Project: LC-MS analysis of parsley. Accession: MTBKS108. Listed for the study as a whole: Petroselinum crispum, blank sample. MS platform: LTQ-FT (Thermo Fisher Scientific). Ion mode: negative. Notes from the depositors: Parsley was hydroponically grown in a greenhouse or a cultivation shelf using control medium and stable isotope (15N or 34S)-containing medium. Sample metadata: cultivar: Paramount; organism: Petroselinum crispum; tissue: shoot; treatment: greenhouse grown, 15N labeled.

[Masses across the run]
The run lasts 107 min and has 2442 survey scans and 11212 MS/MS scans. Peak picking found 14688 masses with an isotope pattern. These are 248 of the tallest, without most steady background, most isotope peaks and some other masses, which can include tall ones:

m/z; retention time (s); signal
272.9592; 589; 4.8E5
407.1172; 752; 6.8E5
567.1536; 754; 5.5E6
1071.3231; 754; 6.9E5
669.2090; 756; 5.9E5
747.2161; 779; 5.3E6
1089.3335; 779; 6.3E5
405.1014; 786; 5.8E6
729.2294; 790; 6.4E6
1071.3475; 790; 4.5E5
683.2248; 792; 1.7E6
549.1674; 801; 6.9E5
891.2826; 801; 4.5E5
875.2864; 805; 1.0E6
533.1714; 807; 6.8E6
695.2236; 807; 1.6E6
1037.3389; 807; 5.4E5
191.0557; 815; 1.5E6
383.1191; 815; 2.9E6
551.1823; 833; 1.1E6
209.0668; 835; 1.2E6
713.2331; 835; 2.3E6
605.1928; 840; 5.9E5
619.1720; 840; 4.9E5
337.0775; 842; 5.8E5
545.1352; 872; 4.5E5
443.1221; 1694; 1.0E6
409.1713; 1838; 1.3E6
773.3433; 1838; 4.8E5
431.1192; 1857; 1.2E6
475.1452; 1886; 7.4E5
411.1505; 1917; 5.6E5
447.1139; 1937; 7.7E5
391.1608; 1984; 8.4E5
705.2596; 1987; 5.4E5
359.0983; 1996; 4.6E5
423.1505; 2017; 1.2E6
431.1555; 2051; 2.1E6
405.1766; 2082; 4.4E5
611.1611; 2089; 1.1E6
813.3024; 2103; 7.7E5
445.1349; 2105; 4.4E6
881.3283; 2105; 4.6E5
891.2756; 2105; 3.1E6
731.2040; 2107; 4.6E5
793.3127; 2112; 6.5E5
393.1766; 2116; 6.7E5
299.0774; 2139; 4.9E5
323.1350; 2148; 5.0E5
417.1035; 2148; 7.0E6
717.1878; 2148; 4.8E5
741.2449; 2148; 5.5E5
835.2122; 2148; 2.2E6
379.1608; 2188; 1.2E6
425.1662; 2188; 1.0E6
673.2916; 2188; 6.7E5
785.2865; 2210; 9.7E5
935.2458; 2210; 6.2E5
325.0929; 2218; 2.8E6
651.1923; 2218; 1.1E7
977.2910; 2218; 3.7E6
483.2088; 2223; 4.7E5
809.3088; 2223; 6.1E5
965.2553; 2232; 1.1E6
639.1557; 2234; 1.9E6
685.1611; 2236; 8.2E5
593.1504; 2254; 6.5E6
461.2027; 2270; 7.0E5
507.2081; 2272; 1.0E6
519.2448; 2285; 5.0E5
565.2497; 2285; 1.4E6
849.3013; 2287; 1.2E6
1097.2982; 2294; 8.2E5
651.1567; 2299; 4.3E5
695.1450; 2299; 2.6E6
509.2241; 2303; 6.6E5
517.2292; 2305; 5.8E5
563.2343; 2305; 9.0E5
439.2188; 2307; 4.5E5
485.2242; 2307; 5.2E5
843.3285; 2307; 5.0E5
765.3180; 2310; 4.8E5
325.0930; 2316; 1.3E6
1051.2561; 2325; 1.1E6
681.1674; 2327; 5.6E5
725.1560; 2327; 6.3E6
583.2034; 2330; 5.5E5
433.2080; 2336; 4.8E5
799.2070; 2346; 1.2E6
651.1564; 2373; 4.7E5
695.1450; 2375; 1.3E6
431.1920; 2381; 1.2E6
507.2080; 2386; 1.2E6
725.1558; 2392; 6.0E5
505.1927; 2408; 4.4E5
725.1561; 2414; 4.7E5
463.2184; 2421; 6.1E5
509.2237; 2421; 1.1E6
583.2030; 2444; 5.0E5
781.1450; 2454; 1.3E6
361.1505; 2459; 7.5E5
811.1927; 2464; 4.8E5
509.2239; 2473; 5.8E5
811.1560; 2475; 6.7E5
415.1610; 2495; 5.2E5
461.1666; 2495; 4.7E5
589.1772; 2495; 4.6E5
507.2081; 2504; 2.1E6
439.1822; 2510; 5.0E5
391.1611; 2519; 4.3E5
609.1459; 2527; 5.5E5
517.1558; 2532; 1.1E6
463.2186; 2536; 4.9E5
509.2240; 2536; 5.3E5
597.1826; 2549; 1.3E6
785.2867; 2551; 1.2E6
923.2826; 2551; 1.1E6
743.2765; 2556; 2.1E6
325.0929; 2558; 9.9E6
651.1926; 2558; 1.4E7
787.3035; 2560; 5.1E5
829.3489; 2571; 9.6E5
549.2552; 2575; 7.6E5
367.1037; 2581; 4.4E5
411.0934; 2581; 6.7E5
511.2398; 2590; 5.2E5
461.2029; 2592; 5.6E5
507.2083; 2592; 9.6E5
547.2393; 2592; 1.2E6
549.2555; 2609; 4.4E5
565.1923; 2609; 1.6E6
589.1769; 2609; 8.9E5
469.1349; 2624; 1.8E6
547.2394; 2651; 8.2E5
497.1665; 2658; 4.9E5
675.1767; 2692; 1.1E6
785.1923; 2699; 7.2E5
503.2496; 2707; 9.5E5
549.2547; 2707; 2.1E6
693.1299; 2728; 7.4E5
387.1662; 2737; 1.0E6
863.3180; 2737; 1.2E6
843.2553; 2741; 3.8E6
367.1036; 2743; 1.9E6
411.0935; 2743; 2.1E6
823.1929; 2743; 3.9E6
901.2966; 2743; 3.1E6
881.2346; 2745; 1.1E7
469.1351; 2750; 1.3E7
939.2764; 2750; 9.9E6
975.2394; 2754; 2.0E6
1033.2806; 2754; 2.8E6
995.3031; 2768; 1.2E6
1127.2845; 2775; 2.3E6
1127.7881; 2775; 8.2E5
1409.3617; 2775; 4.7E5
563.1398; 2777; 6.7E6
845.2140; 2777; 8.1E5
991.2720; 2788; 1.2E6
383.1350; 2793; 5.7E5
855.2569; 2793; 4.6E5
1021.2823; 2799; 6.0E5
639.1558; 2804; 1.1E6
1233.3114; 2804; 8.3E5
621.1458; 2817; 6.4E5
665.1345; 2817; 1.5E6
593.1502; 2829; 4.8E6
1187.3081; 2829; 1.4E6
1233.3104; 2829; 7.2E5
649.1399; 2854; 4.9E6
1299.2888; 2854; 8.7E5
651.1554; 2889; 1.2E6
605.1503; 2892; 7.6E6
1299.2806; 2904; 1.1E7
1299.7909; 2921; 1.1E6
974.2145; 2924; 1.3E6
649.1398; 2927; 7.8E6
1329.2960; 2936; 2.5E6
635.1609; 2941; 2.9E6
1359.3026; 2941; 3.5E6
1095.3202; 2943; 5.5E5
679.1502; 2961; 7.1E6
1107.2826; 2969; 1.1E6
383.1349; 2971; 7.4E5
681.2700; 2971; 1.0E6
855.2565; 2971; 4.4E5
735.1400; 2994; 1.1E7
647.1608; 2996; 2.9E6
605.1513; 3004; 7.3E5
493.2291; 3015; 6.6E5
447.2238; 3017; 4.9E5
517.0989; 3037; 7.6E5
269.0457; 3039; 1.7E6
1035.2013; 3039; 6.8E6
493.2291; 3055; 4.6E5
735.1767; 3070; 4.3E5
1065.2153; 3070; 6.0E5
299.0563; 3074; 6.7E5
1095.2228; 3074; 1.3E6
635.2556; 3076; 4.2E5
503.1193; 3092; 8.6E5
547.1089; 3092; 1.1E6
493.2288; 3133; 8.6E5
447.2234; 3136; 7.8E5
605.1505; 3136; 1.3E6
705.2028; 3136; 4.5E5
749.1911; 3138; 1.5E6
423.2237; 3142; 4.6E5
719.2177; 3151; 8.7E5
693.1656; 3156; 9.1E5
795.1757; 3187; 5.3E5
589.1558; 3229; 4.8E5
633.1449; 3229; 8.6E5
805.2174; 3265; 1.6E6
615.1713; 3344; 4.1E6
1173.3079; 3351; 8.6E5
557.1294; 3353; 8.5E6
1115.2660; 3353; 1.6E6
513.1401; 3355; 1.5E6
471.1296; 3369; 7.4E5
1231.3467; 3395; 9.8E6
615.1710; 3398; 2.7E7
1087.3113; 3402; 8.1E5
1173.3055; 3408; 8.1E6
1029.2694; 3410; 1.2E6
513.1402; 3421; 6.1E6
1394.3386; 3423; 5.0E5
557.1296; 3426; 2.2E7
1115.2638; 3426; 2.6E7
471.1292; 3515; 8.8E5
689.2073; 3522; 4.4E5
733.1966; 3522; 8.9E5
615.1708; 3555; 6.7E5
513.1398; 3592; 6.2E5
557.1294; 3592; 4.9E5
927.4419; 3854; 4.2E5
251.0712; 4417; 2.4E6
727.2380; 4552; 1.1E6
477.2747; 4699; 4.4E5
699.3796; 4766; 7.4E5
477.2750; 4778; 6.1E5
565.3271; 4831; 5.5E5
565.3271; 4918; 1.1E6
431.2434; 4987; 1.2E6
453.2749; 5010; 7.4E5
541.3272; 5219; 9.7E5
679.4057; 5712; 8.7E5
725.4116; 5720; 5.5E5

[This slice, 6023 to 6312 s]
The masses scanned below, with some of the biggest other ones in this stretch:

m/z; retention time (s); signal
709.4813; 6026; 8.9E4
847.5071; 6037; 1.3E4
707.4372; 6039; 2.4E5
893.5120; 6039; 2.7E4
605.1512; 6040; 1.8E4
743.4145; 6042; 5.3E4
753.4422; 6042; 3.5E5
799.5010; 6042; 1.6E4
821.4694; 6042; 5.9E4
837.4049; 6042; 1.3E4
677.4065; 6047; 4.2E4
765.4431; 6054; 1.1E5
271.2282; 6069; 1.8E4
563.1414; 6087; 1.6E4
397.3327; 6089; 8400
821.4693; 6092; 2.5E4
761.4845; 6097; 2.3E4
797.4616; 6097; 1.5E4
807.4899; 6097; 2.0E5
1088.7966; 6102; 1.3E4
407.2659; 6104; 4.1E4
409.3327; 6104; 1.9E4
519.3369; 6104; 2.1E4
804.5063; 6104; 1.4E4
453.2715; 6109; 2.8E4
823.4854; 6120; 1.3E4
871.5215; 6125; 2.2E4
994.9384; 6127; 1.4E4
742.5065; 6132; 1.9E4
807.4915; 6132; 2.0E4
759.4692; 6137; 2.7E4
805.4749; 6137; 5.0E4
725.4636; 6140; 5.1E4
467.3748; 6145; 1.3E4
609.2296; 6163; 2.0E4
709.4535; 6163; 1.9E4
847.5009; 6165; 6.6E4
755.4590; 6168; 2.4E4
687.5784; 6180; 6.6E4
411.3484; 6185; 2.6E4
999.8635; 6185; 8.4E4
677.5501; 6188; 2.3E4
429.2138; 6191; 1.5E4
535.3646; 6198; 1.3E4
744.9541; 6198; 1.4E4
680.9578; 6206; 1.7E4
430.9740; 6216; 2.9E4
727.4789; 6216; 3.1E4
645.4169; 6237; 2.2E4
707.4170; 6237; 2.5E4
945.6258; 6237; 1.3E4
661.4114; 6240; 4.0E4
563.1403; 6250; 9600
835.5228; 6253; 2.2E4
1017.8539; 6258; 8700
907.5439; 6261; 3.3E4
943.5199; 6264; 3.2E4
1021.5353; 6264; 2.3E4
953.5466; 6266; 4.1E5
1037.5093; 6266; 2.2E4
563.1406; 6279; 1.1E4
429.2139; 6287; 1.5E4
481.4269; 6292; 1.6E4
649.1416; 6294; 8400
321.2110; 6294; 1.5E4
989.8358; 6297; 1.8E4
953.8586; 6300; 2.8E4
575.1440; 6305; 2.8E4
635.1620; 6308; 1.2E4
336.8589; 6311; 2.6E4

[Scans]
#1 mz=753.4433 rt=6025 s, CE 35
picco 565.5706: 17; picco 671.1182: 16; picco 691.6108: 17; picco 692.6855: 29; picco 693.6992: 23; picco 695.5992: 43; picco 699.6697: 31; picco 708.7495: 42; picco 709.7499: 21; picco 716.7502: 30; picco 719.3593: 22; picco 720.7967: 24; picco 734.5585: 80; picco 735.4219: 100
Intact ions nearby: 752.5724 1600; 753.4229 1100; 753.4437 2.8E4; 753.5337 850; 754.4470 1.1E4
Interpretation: Tentative composition C40H65O13-. A better scan would help confirm this. Some main peaks are unassigned, so the spectrum may be mixed.

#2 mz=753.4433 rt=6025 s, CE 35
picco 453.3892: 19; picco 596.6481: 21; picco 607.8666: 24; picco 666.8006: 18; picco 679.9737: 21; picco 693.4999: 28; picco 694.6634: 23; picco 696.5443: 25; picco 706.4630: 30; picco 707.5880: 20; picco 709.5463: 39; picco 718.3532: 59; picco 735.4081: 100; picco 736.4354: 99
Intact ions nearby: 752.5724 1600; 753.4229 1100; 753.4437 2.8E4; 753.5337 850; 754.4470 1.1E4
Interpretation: Tentative composition C40H65O13-. A better scan would help confirm this. Some main peaks are unassigned, so the spectrum may be mixed.

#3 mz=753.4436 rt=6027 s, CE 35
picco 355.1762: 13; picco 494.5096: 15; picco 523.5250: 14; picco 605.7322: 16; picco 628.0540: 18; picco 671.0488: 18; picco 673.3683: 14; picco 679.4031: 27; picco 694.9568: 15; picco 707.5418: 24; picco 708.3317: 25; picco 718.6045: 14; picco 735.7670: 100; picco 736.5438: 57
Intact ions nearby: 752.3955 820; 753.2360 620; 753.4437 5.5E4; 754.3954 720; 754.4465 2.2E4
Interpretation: Tentative composition C40H65O13-. Some main peaks are unassigned, so the spectrum may be mixed.

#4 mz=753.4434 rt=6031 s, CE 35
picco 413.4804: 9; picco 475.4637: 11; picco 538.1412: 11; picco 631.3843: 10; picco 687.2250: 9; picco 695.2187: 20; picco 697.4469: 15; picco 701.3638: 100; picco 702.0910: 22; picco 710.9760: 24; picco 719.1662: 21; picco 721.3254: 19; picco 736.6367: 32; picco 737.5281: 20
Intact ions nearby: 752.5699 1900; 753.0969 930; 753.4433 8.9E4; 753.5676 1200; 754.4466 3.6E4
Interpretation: Tentative composition C40H65O13-. A better scan would help confirm this. Some main peaks are unassigned, so the spectrum may be mixed.

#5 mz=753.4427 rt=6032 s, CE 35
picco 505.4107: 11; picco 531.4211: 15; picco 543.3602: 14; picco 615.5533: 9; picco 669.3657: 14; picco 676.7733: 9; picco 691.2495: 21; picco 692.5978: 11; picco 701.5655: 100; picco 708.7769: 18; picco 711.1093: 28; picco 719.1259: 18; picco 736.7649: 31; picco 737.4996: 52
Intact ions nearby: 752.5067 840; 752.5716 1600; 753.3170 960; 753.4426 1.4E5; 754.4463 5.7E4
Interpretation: Tentative composition C40H65O13-. Some main peaks are unassigned, so the spectrum may be mixed.

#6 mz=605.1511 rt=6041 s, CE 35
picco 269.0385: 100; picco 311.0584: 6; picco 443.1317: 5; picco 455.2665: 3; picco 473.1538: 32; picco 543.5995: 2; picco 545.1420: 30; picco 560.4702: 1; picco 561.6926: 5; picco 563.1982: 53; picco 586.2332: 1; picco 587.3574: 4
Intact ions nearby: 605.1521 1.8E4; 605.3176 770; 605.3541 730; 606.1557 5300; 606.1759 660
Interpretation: Ion formula C28H29O15-; adduct and structure open. A better scan would help confirm this. Some main peaks are unassigned, so the spectrum may be mixed.

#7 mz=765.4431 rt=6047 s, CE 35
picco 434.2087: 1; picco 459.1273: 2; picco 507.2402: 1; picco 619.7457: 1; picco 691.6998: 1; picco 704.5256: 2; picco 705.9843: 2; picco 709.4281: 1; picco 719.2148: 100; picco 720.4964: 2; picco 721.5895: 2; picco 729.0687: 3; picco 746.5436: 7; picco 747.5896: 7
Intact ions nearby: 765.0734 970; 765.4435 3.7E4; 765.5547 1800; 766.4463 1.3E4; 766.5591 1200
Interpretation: Tentative composition C41H65O13-. A better scan would help confirm this. Some main peaks are unassigned, so the spectrum may be mixed.

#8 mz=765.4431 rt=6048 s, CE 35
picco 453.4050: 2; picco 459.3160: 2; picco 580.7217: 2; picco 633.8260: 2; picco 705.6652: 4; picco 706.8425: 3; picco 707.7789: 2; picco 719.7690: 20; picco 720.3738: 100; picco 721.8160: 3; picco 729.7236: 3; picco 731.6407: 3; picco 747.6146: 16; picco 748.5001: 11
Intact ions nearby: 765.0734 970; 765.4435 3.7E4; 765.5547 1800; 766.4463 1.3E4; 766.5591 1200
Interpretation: Tentative composition C41H65O13-. A better scan would help confirm this.

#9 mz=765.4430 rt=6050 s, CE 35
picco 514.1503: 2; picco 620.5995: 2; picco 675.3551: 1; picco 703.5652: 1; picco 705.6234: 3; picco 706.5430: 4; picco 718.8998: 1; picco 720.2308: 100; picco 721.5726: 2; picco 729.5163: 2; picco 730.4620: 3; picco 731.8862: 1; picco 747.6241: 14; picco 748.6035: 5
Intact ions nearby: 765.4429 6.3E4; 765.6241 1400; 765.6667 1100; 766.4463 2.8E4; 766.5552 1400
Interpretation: Tentative composition C41H65O13-. Some main peaks are unassigned, so the spectrum may be mixed.

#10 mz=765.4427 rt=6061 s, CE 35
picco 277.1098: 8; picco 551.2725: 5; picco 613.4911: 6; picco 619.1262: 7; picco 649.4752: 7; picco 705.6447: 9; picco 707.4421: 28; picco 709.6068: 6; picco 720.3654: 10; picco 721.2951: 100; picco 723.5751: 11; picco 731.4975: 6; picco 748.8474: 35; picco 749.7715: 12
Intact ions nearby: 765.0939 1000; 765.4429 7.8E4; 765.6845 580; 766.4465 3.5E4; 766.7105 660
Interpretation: Tentative composition C41H65O13-. A better scan would help confirm this. Some main peaks are unassigned, so the spectrum may be mixed.

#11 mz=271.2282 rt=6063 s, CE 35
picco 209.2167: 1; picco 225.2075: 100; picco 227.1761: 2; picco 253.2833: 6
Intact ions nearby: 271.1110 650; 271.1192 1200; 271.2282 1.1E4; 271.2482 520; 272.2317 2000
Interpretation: Tentative composition C16H31O3-. A better scan would help confirm this. Some main peaks are unassigned, so the spectrum may be mixed.

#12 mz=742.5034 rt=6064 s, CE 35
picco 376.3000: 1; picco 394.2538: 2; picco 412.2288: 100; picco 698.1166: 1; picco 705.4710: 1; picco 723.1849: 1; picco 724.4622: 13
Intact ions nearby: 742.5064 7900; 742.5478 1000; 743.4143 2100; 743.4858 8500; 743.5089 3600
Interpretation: Candidate ion formulas, none certain: C47H68NO6- 0.33.

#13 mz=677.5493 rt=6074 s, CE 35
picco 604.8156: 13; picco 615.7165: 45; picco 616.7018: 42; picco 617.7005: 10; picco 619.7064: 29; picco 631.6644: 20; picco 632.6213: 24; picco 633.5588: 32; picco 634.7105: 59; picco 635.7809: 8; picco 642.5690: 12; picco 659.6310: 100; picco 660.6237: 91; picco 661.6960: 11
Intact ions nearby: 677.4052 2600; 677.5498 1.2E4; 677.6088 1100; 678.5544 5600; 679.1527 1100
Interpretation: Likely inorganic or metal-containing ion. (p = 0.65)

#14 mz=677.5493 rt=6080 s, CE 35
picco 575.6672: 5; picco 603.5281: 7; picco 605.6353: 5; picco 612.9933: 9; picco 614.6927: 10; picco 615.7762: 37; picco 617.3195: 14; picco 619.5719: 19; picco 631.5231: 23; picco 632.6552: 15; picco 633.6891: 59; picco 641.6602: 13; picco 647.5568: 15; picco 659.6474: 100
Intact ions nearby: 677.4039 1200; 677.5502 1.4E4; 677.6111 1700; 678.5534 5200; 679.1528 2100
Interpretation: Likely inorganic or metal-containing ion. (p = 0.65)

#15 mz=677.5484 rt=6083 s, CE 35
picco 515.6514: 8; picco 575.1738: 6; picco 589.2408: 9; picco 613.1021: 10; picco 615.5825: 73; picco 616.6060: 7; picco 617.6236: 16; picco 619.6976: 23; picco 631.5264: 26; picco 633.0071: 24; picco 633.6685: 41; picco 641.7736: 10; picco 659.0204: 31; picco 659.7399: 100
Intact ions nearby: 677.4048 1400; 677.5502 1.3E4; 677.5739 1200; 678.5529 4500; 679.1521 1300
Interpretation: Likely inorganic or metal-containing ion. (p = 0.65)

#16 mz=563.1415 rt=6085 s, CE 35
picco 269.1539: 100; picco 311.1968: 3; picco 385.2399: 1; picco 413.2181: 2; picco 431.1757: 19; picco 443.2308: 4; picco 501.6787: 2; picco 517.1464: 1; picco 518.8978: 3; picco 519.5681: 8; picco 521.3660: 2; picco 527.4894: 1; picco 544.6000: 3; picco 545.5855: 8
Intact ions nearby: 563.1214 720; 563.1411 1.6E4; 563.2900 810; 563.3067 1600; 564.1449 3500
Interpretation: C26H27O14-; most likely C26H28O14 as [M-H]-. No structure assigned. A better scan would help confirm this. (p = 0.75).
Ranked candidates for C26H28O14 [M-H]-:
- 0.24 Apiin, O=c1cc(-c2ccc(O)cc2)oc2cc(OC3OC(CO)C(O)C(O)C3OC3OCC(O)(CO)C3O)cc(O)c12
- 0.04 O=c1cc(-c2ccc(O)cc2)oc2cc(OC3OC(CO)C(OC4OCC(O)(CO)C4O)C(O)C3O)cc(O)c12
- 0.03 O=c1cc(-c2ccc(OC3OC(CO)C(OC4OC(CO)C(O)C4O)C(O)C3O)cc2)oc2cc(O)cc(O)c12
- 0.69 not listed

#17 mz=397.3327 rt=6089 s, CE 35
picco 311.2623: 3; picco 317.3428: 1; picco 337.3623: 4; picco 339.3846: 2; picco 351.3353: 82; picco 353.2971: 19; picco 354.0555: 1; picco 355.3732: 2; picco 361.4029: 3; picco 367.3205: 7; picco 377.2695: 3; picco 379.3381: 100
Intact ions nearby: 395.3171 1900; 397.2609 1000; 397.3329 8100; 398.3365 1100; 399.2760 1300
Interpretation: Tentative composition C24H45O4-. Some main peaks are unassigned, so the spectrum may be mixed.

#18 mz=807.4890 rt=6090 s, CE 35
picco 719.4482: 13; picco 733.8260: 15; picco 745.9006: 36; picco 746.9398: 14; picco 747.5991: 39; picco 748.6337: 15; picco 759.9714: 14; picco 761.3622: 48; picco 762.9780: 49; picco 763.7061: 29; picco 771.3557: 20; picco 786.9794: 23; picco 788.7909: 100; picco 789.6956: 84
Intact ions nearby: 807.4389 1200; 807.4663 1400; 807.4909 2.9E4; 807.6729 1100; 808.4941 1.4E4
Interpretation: Tentative composition C44H71O13-. Some main peaks are unassigned, so the spectrum may be mixed.

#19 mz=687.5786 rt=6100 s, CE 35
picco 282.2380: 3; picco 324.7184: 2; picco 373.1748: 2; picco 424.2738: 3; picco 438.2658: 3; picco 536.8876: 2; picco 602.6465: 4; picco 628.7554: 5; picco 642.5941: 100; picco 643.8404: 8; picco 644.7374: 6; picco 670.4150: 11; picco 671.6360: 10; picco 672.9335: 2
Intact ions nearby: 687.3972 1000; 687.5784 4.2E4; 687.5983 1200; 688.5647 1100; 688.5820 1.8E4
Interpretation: Likely inorganic or metal-containing ion. A better scan would help confirm this. (p = 0.78)

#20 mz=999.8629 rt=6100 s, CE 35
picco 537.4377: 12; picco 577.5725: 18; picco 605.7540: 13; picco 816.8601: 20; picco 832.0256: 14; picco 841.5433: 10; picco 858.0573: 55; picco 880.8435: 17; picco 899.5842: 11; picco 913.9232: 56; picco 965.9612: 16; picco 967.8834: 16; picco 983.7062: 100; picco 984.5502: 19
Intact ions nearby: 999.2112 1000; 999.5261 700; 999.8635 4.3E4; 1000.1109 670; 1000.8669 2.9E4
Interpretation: Tentative composition C63H115O8-. A better scan would help confirm this. Some main peaks are unassigned, so the spectrum may be mixed.

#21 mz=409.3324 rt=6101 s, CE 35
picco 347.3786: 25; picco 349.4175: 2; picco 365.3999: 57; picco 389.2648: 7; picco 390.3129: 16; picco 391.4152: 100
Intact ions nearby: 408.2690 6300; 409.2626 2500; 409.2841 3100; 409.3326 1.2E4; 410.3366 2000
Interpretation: Tentative composition C25H45O4-. A better scan would help confirm this. Some main peaks are unassigned, so the spectrum may be mixed.

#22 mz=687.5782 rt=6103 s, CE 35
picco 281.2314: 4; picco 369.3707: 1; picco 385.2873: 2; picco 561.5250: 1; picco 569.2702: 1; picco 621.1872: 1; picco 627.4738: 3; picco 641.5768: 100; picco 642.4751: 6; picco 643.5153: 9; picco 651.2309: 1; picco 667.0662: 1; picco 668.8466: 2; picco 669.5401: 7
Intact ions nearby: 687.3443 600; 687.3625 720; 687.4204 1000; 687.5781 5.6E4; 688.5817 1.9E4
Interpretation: Likely inorganic or metal-containing ion. A better scan would help confirm this. (p = 0.78)

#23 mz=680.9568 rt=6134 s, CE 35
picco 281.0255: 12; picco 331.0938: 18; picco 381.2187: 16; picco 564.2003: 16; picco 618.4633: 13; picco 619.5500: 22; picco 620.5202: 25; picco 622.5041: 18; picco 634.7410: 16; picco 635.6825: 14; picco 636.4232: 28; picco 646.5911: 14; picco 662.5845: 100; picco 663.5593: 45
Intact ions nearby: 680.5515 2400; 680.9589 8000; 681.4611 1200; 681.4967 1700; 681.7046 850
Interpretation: Likely inorganic or metal-containing ion. (p = 0.65)

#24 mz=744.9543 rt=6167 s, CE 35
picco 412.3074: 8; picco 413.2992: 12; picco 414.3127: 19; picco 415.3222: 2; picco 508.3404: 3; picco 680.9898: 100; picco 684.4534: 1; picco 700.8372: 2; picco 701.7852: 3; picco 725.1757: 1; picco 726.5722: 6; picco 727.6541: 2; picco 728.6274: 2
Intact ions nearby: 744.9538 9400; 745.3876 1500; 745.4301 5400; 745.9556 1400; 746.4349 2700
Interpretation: Candidate ion formulas, none certain: C19H15N4O24P2- 0.10.

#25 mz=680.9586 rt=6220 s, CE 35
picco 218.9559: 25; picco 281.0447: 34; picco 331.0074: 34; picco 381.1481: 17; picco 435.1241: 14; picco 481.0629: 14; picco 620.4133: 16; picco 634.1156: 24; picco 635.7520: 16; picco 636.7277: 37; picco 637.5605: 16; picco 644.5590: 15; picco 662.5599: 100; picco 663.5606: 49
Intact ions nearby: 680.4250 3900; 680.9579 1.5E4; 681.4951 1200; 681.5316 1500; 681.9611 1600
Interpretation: Likely inorganic or metal-containing ion. (p = 0.65)

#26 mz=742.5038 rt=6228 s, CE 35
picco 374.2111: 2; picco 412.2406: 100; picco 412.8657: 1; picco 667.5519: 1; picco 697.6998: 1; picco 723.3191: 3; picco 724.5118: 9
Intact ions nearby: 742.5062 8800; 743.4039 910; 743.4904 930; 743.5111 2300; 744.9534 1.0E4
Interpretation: Candidate ion formulas, none certain: C47H68NO6- 0.28.

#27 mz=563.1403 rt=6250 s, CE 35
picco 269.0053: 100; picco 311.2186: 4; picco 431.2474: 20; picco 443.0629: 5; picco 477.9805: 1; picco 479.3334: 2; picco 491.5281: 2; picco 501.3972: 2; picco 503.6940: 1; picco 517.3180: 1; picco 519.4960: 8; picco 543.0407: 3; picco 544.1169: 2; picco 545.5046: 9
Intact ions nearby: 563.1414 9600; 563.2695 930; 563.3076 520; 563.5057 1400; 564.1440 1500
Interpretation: Candidate ion formulas, none certain: C18H33N2O14P2- 0.31.

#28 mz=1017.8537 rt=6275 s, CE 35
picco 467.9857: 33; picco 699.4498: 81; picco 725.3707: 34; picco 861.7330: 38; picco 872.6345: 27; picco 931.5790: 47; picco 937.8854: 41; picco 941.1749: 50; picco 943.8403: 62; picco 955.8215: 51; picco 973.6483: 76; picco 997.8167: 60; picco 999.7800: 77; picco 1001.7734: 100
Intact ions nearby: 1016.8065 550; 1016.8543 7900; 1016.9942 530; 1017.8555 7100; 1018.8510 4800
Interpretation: Precursor loses HPO3 to 937.8854.

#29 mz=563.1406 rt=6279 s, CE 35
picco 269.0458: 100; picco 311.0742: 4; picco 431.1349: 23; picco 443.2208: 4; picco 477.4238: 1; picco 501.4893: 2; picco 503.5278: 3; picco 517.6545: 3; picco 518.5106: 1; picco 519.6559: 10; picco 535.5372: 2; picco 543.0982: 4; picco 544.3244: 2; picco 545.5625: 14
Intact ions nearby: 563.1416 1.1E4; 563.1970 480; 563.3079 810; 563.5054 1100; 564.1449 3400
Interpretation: Candidate ion formulas, none certain: C26H27O14- 0.73. Top candidate: [M-H]- of C26H28O14.

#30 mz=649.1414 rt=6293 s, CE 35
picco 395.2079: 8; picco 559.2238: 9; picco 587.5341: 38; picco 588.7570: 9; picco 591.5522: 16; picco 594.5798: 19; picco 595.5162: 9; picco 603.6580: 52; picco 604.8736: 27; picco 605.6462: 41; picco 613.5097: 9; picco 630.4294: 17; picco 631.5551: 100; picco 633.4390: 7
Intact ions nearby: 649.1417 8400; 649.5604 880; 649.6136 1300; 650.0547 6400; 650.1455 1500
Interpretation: Likely inorganic or metal-containing ion. (p = 0.65)

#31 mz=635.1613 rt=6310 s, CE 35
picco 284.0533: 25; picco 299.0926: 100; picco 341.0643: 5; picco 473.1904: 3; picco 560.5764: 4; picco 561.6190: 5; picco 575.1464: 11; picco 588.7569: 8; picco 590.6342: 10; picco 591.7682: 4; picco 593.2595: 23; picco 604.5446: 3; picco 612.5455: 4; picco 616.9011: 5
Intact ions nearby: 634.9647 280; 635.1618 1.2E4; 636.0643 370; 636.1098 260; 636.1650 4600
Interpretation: Tentative composition C29H31O16-. (p = 0.81)

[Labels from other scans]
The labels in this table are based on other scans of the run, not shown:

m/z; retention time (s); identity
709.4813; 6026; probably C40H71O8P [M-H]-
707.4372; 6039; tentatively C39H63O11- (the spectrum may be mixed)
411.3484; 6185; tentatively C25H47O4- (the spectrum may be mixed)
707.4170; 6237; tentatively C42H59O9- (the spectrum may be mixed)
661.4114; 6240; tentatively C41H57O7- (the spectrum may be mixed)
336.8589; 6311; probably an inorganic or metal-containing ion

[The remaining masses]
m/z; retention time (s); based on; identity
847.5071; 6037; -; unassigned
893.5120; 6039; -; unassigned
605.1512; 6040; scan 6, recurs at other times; probably C28H29O15- (the spectrum may be mixed) (perhaps background, or a peak's tail)
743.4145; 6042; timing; probably [M+Cl]- of the molecule that gives 707.4372 (tentatively C39H64O11)
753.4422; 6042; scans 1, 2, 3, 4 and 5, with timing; probably [M+HCOO]- of the molecule that gives 707.4372 (tentatively C39H64O11)
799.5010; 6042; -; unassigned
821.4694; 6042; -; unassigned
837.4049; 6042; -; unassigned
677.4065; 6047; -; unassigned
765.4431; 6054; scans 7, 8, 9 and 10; tentatively C41H65O13- (the spectrum may be mixed)
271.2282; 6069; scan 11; tentatively C16H31O3- (the spectrum may be mixed)
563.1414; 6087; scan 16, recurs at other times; probably C26H28O14 [M-H]- (perhaps background, or a peak's tail)
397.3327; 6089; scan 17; tentatively C24H45O4- (the spectrum may be mixed)
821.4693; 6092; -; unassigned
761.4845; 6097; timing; probably [M-H]- of the molecule that gives 807.4899 (tentatively C43H70O11)
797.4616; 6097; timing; probably [M+Cl]- of the molecule that gives 807.4899 (tentatively C43H70O11)
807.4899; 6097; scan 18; tentatively C44H71O13- (the spectrum may be mixed), which with 761.4845 and 797.4616 fits [M+HCOO]- of C43H70O11
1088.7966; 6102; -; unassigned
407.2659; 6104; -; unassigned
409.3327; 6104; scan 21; tentatively C25H45O4- (the spectrum may be mixed)
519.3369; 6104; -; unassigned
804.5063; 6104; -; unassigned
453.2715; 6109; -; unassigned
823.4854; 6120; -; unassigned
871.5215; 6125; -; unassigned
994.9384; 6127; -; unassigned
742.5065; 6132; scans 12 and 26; unassigned
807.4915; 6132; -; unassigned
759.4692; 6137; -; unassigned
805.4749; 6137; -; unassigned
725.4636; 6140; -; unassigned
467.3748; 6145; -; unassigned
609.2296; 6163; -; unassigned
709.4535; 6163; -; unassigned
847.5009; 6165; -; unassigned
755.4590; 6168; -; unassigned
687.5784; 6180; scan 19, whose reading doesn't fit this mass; unassigned
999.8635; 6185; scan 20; tentatively C63H115O8- (the spectrum may be mixed)
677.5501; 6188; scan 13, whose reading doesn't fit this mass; unassigned
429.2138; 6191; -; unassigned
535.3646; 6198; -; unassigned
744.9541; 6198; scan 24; unassigned
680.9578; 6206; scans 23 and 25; probably an inorganic or metal-containing ion
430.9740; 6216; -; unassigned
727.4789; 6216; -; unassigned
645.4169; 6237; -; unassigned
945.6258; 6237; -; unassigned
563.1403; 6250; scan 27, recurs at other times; unassigned (perhaps background, or a peak's tail)
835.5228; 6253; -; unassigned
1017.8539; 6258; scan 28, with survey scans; probably an isotope peak of 1016.8542
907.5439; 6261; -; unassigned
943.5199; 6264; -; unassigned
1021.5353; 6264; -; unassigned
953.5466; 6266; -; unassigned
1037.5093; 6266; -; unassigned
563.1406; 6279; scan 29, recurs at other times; unassigned (perhaps background, or a peak's tail)
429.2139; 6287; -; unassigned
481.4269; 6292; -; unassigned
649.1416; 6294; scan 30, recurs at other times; probably an inorganic or metal-containing ion (perhaps background, or a peak's tail)
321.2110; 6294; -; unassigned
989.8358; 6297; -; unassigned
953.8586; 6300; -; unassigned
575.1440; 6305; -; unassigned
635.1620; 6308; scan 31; tentatively C29H31O16-

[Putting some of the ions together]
- At 6039 s, 3 masses probably come from one molecule, C39H64O11: 707.4372 [M-H]-, 753.4422 [M+HCOO]- and 743.4145 [M+Cl]-.
- At 6097 s, 3 masses probably come from one molecule, C43H70O11: 807.4899 [M+HCOO]-, 761.4845 [M-H]- and 797.4616 [M+Cl]-.